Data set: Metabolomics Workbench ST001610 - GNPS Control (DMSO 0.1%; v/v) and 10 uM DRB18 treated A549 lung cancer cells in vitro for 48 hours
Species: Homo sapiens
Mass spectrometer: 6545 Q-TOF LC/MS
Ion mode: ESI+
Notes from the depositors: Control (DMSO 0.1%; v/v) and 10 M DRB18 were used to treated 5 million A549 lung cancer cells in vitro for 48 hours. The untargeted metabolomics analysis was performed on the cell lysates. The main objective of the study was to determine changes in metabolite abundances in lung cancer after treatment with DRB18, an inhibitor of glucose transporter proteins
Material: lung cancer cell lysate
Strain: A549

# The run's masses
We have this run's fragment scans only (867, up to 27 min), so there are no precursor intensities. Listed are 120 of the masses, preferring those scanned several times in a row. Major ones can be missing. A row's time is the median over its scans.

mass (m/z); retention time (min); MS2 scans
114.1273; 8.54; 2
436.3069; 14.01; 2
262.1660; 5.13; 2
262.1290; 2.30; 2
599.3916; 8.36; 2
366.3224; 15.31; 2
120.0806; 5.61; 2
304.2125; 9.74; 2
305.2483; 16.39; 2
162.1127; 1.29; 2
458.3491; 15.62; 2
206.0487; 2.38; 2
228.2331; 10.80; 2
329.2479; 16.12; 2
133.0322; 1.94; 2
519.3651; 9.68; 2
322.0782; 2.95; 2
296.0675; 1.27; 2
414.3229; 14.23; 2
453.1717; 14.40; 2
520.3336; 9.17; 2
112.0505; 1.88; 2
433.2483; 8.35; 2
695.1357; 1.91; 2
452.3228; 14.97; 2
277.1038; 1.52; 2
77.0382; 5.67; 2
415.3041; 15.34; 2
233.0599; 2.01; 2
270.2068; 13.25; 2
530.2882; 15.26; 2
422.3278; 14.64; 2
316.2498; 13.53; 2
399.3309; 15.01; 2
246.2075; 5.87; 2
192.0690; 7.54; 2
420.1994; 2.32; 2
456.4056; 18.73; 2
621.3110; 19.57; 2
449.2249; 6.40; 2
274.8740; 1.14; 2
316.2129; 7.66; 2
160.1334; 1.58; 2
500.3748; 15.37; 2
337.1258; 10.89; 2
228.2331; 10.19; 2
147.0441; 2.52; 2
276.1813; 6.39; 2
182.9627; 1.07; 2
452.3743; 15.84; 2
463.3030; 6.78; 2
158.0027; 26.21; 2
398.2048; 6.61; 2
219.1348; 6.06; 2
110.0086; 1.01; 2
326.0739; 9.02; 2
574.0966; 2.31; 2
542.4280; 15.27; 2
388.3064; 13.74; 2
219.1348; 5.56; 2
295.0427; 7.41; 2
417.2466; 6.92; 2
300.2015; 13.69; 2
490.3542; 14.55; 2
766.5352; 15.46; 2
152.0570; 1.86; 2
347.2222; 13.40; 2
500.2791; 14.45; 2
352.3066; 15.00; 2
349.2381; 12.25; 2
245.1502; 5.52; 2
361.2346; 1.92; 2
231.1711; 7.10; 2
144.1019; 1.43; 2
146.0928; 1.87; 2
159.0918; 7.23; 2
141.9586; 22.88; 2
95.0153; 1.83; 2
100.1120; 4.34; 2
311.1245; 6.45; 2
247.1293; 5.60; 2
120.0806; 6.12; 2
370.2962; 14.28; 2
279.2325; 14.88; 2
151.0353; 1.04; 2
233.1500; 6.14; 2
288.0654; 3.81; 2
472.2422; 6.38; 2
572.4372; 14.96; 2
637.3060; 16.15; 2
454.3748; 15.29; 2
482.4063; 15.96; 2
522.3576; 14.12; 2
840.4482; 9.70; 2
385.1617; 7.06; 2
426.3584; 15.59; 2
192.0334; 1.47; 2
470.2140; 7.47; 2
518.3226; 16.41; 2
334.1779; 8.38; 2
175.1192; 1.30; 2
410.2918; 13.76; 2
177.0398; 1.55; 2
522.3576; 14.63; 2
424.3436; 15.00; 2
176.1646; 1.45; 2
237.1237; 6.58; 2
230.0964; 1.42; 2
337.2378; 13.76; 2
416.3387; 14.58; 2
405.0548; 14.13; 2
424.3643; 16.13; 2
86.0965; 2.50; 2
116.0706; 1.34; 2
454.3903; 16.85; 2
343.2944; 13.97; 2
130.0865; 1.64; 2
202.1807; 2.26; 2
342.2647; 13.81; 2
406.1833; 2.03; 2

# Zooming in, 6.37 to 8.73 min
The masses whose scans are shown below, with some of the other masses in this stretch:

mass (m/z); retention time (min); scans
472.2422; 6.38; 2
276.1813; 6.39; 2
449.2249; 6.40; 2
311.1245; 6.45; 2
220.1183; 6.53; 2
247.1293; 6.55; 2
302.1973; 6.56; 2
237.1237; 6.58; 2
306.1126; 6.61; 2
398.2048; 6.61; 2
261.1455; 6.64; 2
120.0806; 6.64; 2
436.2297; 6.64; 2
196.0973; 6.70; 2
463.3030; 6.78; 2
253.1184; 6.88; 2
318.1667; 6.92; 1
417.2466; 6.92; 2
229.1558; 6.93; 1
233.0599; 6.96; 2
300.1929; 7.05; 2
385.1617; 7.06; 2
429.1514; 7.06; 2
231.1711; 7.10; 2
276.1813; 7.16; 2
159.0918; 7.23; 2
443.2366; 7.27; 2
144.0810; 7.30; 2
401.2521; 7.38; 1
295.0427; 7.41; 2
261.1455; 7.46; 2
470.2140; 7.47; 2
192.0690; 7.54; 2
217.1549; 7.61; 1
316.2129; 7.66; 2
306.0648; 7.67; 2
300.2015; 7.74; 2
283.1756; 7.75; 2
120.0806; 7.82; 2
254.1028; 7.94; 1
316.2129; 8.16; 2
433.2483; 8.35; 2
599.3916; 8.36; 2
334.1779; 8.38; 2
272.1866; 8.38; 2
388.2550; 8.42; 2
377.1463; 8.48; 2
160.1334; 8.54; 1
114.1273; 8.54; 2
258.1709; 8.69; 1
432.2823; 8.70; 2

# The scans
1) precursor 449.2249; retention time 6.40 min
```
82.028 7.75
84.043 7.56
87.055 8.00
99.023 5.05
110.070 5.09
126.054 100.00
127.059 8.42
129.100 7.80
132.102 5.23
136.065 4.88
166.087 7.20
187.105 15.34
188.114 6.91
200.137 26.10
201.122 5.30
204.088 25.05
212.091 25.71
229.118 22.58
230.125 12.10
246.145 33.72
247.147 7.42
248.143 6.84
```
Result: C18H33N4O9+; most likely C18H32N4O9 as [M+H]+. No structure assigned.
Structure candidates for C18H32N4O9 [M+H]+, most likely first: CC(=O)NC1C(NC(=O)CC(N)C(=O)NC(CC(C)C)C(=O)O)OC(CO)C(O)C1O (in silico) 0.10; CCC(C)C(NC(=O)C(N)CC(=O)NC1OC(CO)C(O)C(O)C1NC(C)=O)C(=O)O (in silico) 0.03; other 0.87
Assigned peaks: m/z 246.145 C10H20N3O4+; m/z 229.118 C10H17N2O4+; m/z 212.091 C10H14NO4+; m/z 204.088 C11H12N2O2+•; m/z 201.122 C9H17N2O3+; m/z 132.102 C6H14NO2+; m/z 126.054 C6H8NO2+; m/z 110.070 C5H8N3+; m/z 87.055 C3H7N2O+; m/z 82.028 C4H4NO+

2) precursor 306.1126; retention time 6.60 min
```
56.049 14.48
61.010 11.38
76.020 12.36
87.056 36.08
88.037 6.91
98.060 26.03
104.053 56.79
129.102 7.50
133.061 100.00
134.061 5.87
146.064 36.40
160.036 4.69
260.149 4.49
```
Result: Tentatively N(alpha)-acetyl-methionyl-asparagine, CSCCC(NC(C)=O)C(=O)NC(CC(N)=O)C(=O)O or a related isomer (C11H19N3O5S, [M+H]+).
Assigned peaks: m/z 133.061 C4H9N2O3+; m/z 129.102 C6H13N2O+; m/z 104.053 C4H10NS+; m/z 98.060 C5H8NO+; m/z 61.010 C2H5S+; m/z 56.049 C3H6N+

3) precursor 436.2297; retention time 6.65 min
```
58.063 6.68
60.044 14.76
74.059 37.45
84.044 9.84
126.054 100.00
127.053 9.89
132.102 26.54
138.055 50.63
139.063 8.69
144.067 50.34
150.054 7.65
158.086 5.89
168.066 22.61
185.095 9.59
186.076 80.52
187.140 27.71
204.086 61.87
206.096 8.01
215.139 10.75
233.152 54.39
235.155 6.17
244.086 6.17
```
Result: C18H34N3O9+; most likely C18H33N3O9 as [M+H]+. No structure assigned.
Structure candidates for C18H33N3O9 [M+H]+, most likely first: CC(=O)NC1C(OC(C)C(N)C(=O)NC(CC(C)C)C(=O)O)OC(CO)C(O)C1O (in silico) 0.10; CCC(C)C(NC(=O)C(N)C(C)OC1OC(CO)C(O)C(O)C1NC(C)=O)C(=O)O (in silico) 0.06; other 0.84
Assigned peaks: m/z 233.152 C15H21O2+; m/z 215.139 C10H19N2O3+; m/z 206.096 C15H12N+; m/z 204.086 C8H14NO5+; m/z 186.076 C8H12NO4+; m/z 185.095 C13H13O+; m/z 168.066 C8H10NO3+; m/z 150.054 C8H8NO2+; m/z 144.067 C9H8N2+•; m/z 138.055 C7H8NO2+; m/z 132.102 C6H14NO2+; m/z 127.053 C10H7+; m/z 126.054 C6H8NO2+; m/z 84.044 C4H6NO+; m/z 74.059 C3H8NO+; m/z 60.044 C2H6NO+

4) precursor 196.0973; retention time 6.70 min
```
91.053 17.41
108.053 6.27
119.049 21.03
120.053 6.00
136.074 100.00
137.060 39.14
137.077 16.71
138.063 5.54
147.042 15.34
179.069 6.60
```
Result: Likely Tyrosine methyl ester, COC(=O)C(N)Cc1ccc(O)cc1 (C10H13NO3, [M+H]+). This scan alone may not settle the call.
Structure candidates for C10H13NO3 [M+H]+, most likely first: Tyrosine methyl ester, COC(=O)C(N)Cc1ccc(O)cc1 0.76; other 0.24
Assigned peaks: m/z 137.060 C8H9O2+; m/z 136.074 C8H10NO+ tyrosine immonium; m/z 119.049 C8H7O+

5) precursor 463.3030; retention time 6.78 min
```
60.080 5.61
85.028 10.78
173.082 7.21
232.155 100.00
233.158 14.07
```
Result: Ion formula C22H43N2O8+; adduct and structure open.
Assigned peaks: m/z 232.155 C11H22NO4+; m/z 85.028 C4H5O2+; m/z 60.080 C3H10N+

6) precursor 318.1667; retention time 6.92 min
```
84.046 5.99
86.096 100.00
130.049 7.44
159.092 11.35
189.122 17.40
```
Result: C13H24N3O6+; most likely C13H23N3O6 as [M+H]+. No structure assigned.
Assigned peaks: m/z 189.122 C8H17N2O3+; m/z 159.092 C10H11N2+; m/z 130.049 C5H8NO3+; m/z 86.096 C5H12N+

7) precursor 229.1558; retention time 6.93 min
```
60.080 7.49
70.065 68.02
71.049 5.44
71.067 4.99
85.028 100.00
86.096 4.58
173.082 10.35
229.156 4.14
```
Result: Ion formula C11H21N2O3+; adduct and structure open.
Assigned peaks: m/z 229.156 C11H21N2O3+ (precursor); m/z 86.096 C5H12N+; m/z 85.028 C4H5O2+; m/z 71.049 C4H7O+; m/z 70.065 C4H8N+; m/z 60.080 C3H10N+

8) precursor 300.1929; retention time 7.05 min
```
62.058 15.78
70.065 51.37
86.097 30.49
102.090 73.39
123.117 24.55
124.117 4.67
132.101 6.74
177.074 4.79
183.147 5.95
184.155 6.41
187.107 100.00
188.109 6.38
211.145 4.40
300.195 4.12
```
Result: C14H26N3O4+; most likely C14H25N3O4 as [M+H]+. No structure assigned.
Structure candidates for C14H25N3O4 [M+H]+, most likely first: Ile-Pro-Ala, CCC(C)C(N)C(=O)N1CCCC1C(=O)NC(C)C(=O)O 0.17; Leu-Pro-Ala, CC(C)CC(N)C(=O)N1CCCC1C(=O)NC(C)C(=O)O 0.03; other 0.80
Assigned peaks: m/z 211.145 C11H19N2O2+; m/z 187.107 C8H15N2O3+; m/z 132.101 C6H14NO2+; m/z 123.117 C9H15+; m/z 86.097 C5H12N+; m/z 70.065 C4H8N+

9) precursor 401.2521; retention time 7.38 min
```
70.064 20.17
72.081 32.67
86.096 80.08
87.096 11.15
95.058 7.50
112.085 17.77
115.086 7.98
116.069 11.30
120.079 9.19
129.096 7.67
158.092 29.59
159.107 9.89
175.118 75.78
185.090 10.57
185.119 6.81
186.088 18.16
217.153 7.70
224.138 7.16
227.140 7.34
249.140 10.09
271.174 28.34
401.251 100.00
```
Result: Best ion formula, uncertain: C17H33N6O5+.
Assigned peaks: m/z 401.251 C17H33N6O5+ (precursor); m/z 186.088 C7H12N3O3+; m/z 185.090 C6H11N5O2+•; m/z 175.118 C6H15N4O2+; m/z 158.092 C6H12N3O2+; m/z 120.079 C8H10N+; m/z 115.086 C5H11N2O+; m/z 86.096 C5H12N+; m/z 72.081 C4H10N+; m/z 70.064 C4H8N+

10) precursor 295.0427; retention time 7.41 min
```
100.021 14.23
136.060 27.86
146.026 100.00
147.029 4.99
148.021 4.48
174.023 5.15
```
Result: Best ion formula, uncertain: C9H15N2O5S2+.
Structure candidates for C9H14N2O5S2 [M+H]+, most likely first: CC1(C(=O)NC(CS)C(=O)O)NC(C(=O)O)CS1 (in silico) 0.07; O=C(O)C(CS)NC(=O)C1CSCC(C(=O)O)N1 (in silico) 0.03; other 0.90
Assigned peaks: m/z 148.021 C8H6NS+; m/z 146.026 C5H8NO2S+; m/z 136.060 C4H10NO4+; m/z 100.021 C4H6NS+

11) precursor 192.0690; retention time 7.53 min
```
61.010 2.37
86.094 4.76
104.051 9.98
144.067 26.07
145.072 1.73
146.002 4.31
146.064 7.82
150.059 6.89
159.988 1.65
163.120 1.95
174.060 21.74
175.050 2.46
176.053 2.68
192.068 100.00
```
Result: Ion formula C7H14NO3S+; adduct and structure open. This scan alone may not settle the call.

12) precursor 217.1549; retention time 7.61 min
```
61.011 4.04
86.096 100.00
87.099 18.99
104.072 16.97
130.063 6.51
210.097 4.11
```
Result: Best ion formula, uncertain: C10H21N2O3+. This spectrum alone may not be enough to confirm it.
Assigned peaks: m/z 86.096 C5H12N+

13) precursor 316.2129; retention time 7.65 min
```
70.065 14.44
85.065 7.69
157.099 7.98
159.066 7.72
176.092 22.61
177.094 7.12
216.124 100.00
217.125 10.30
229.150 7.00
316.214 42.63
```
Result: Best ion formula, uncertain: C16H30NO5+. This spectrum alone may not be enough to confirm it.

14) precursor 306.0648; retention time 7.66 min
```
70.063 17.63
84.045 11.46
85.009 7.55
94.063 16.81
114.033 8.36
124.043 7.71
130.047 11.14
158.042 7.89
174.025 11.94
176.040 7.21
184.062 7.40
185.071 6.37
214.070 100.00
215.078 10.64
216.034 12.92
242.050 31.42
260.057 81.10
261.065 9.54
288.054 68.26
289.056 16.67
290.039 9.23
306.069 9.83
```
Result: Mass differences fit CH2O2 to 260.057. Tentative formulas, best first: C11H16NO7S+, score 0.43. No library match.

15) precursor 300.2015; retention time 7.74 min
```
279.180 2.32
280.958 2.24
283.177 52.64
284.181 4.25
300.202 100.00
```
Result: Ion formula C12H30NO7+; adduct and structure open. This scan alone may not settle the call.

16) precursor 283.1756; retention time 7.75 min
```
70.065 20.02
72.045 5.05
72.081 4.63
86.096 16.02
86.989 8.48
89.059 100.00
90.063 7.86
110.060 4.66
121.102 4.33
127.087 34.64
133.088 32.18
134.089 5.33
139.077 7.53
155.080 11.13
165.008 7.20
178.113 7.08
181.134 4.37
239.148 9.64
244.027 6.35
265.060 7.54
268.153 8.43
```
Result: By mass alone: 89.059 C4H9O2+, 86.096 C5H12N+, 70.065 C4H8N+. No formula scored well. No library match.

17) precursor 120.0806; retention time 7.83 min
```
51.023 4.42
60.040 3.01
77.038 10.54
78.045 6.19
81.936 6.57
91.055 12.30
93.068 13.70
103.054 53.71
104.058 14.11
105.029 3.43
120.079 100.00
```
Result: Ion formula C8H10N+; adduct and structure open. This scan alone may not settle the call.
Assigned peaks: m/z 120.079 C8H10N+ (precursor); m/z 103.054 C8H7+; m/z 91.055 C7H7+; m/z 77.038 C6H5+; m/z 51.023 C4H3+

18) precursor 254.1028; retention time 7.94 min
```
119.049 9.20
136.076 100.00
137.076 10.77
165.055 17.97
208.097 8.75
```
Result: Tentatively N-Lactoyl-tyrosine (N-Lac-Tyr), CC(O)C(=O)NC(Cc1ccc(O)cc1)C(=O)O (C12H15NO5, [M+H]+).
Structure candidates for C12H15NO5 [M+H]+, most likely first: N-Lactoyl-tyrosine (N-Lac-Tyr), CC(O)C(=O)NC(Cc1ccc(O)cc1)C(=O)O 0.64; other 0.36
Assigned peaks: m/z 208.097 C11H14NO3+; m/z 165.055 C9H9O3+; m/z 136.076 C8H10NO+; m/z 119.049 C8H7O+

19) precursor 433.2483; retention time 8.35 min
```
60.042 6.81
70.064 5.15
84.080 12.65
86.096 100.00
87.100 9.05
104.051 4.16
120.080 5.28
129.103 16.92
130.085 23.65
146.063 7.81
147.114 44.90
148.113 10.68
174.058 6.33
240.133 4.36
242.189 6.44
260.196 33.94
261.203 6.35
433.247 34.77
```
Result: C19H37N4O5S+; most likely C19H36N4O5S as [M+H]+. No structure assigned.
Assigned peaks: m/z 433.247 C19H37N4O5S+ (precursor); m/z 260.196 C12H26N3O3+; m/z 242.189 C17H24N+; m/z 240.133 C11H18N3O3+; m/z 174.058 C7H12NO2S+; m/z 146.063 C6H12NOS+; m/z 120.080 C8H10N+; m/z 86.096 C5H12N+; m/z 84.080 C5H10N+; m/z 70.064 C4H8N+

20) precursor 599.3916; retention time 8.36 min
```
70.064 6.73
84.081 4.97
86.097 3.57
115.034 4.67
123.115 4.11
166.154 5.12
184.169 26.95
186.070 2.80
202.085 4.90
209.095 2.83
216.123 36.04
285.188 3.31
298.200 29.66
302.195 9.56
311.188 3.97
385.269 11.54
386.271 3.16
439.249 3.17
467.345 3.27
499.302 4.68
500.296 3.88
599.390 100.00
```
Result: By mass alone: 86.097 C5H12N+, 84.081 C5H10N+, 70.064 C4H8N+. No formula scored well. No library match.

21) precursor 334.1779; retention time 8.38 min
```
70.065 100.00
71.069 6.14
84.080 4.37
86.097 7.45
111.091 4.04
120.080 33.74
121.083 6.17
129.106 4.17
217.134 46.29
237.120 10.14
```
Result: Best ion formula, uncertain: C17H24N3O4+.
Assigned peaks: m/z 120.080 C8H10N+; m/z 111.091 C6H11N2+; m/z 86.097 C5H12N+; m/z 84.080 C5H10N+; m/z 70.065 C4H8N+

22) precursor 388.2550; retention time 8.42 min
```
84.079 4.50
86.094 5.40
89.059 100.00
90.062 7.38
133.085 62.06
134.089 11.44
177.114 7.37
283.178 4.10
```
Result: Likely Octaethylene glycol, OCCOCCOCCOCCOCCOCCOCCOCCO (C16H34O9, [M+NH4]+). Likely class: Organooxygen compounds.
Structure candidates for C16H34O9 [M+NH4]+, most likely first: Octaethylene glycol, OCCOCCOCCOCCOCCOCCOCCOCCO 0.84; other 0.16
Assigned peaks: m/z 133.085 C6H13O3+ (*CCOCCOCCO); m/z 89.059 C4H9O2+ (*CCOCCO)

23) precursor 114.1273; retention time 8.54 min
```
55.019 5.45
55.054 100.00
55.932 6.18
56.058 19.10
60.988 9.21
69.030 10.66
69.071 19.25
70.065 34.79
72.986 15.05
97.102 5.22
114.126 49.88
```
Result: Mass differences fit C3H9N to 55.054. By mass alone: 70.065 C4H8N+, 69.071 C5H9+, 55.054 C4H7+. No formula scored well. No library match.

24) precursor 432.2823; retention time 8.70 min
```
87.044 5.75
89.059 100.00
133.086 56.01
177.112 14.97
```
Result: Likely Nonaethylene glycol, OCCOCCOCCOCCOCCOCCOCCOCCOCCO (C18H38O10, [M+NH4]+). Likely class: Organooxygen compounds.
Structure candidates for C18H38O10 [M+NH4]+, most likely first: Nonaethylene glycol, OCCOCCOCCOCCOCCOCCOCCOCCOCCO 0.86; other 0.14
Assigned peaks: m/z 177.112 C8H17O4+ (*CCOCCOCCOCCO); m/z 133.086 C6H13O3+ (*CCOCCOCCO); m/z 89.059 C4H9O2+ (*CCOCCO); m/z 87.044 C4H7O2+

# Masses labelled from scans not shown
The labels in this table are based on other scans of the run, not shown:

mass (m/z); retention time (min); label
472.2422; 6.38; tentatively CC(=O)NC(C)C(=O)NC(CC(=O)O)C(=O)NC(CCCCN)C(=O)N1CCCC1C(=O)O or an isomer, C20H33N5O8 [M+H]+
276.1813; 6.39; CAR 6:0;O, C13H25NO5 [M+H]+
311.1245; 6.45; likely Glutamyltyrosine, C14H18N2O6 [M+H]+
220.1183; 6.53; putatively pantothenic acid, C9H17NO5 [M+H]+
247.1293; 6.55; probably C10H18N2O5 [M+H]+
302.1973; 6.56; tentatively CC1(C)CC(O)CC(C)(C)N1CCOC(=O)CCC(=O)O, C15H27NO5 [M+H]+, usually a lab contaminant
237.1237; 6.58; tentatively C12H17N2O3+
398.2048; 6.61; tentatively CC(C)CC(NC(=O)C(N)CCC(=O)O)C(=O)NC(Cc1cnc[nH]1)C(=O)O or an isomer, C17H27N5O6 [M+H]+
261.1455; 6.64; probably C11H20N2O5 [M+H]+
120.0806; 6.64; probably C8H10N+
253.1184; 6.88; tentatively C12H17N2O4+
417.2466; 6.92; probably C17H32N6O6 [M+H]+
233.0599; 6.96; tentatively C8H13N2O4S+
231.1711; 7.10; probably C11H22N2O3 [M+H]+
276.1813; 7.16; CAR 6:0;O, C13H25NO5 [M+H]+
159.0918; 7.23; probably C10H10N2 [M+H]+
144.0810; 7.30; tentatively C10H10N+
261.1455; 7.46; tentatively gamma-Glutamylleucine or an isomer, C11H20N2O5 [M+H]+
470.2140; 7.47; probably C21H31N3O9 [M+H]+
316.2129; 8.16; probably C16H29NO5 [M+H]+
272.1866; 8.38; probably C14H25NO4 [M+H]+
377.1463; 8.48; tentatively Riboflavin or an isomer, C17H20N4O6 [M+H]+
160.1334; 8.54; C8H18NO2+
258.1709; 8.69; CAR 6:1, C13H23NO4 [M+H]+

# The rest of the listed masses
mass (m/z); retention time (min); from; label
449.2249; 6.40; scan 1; probably C18H32N4O9 [M+H]+
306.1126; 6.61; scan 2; tentatively N(alpha)-acetyl-methionyl-asparagine or an isomer, C11H19N3O5S [M+H]+
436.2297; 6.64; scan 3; probably C18H33N3O9 [M+H]+
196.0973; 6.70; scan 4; likely Tyrosine methyl ester, C10H13NO3 [M+H]+
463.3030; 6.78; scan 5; C22H43N2O8+
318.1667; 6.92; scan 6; probably C13H23N3O6 [M+H]+
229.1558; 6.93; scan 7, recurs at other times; C11H21N2O3+ (perhaps background, or a peak's tail)
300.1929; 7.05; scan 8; probably C14H25N3O4 [M+H]+
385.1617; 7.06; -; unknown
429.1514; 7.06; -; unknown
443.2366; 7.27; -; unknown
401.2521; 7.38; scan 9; tentatively C17H33N6O5+
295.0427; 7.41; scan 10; tentatively C9H15N2O5S2+
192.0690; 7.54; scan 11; probably C7H14NO3S+
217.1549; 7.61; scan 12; tentatively C10H21N2O3+
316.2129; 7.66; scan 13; tentatively C16H30NO5+
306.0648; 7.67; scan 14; unknown
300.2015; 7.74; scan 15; probably C12H30NO7+
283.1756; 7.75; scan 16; unknown
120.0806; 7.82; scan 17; probably C8H10N+
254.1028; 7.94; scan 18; tentatively N-Lactoyl-tyrosine (N-Lac-Tyr), C12H15NO5 [M+H]+
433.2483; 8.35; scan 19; probably C19H36N4O5S [M+H]+
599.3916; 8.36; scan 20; unknown
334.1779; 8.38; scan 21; tentatively C17H24N3O4+
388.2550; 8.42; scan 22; likely Octaethylene glycol, C16H34O9 [M+NH4]+, usually a lab contaminant
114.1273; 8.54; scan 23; unknown
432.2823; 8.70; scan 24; likely Nonaethylene glycol, C18H38O10 [M+NH4]+, usually a lab contaminant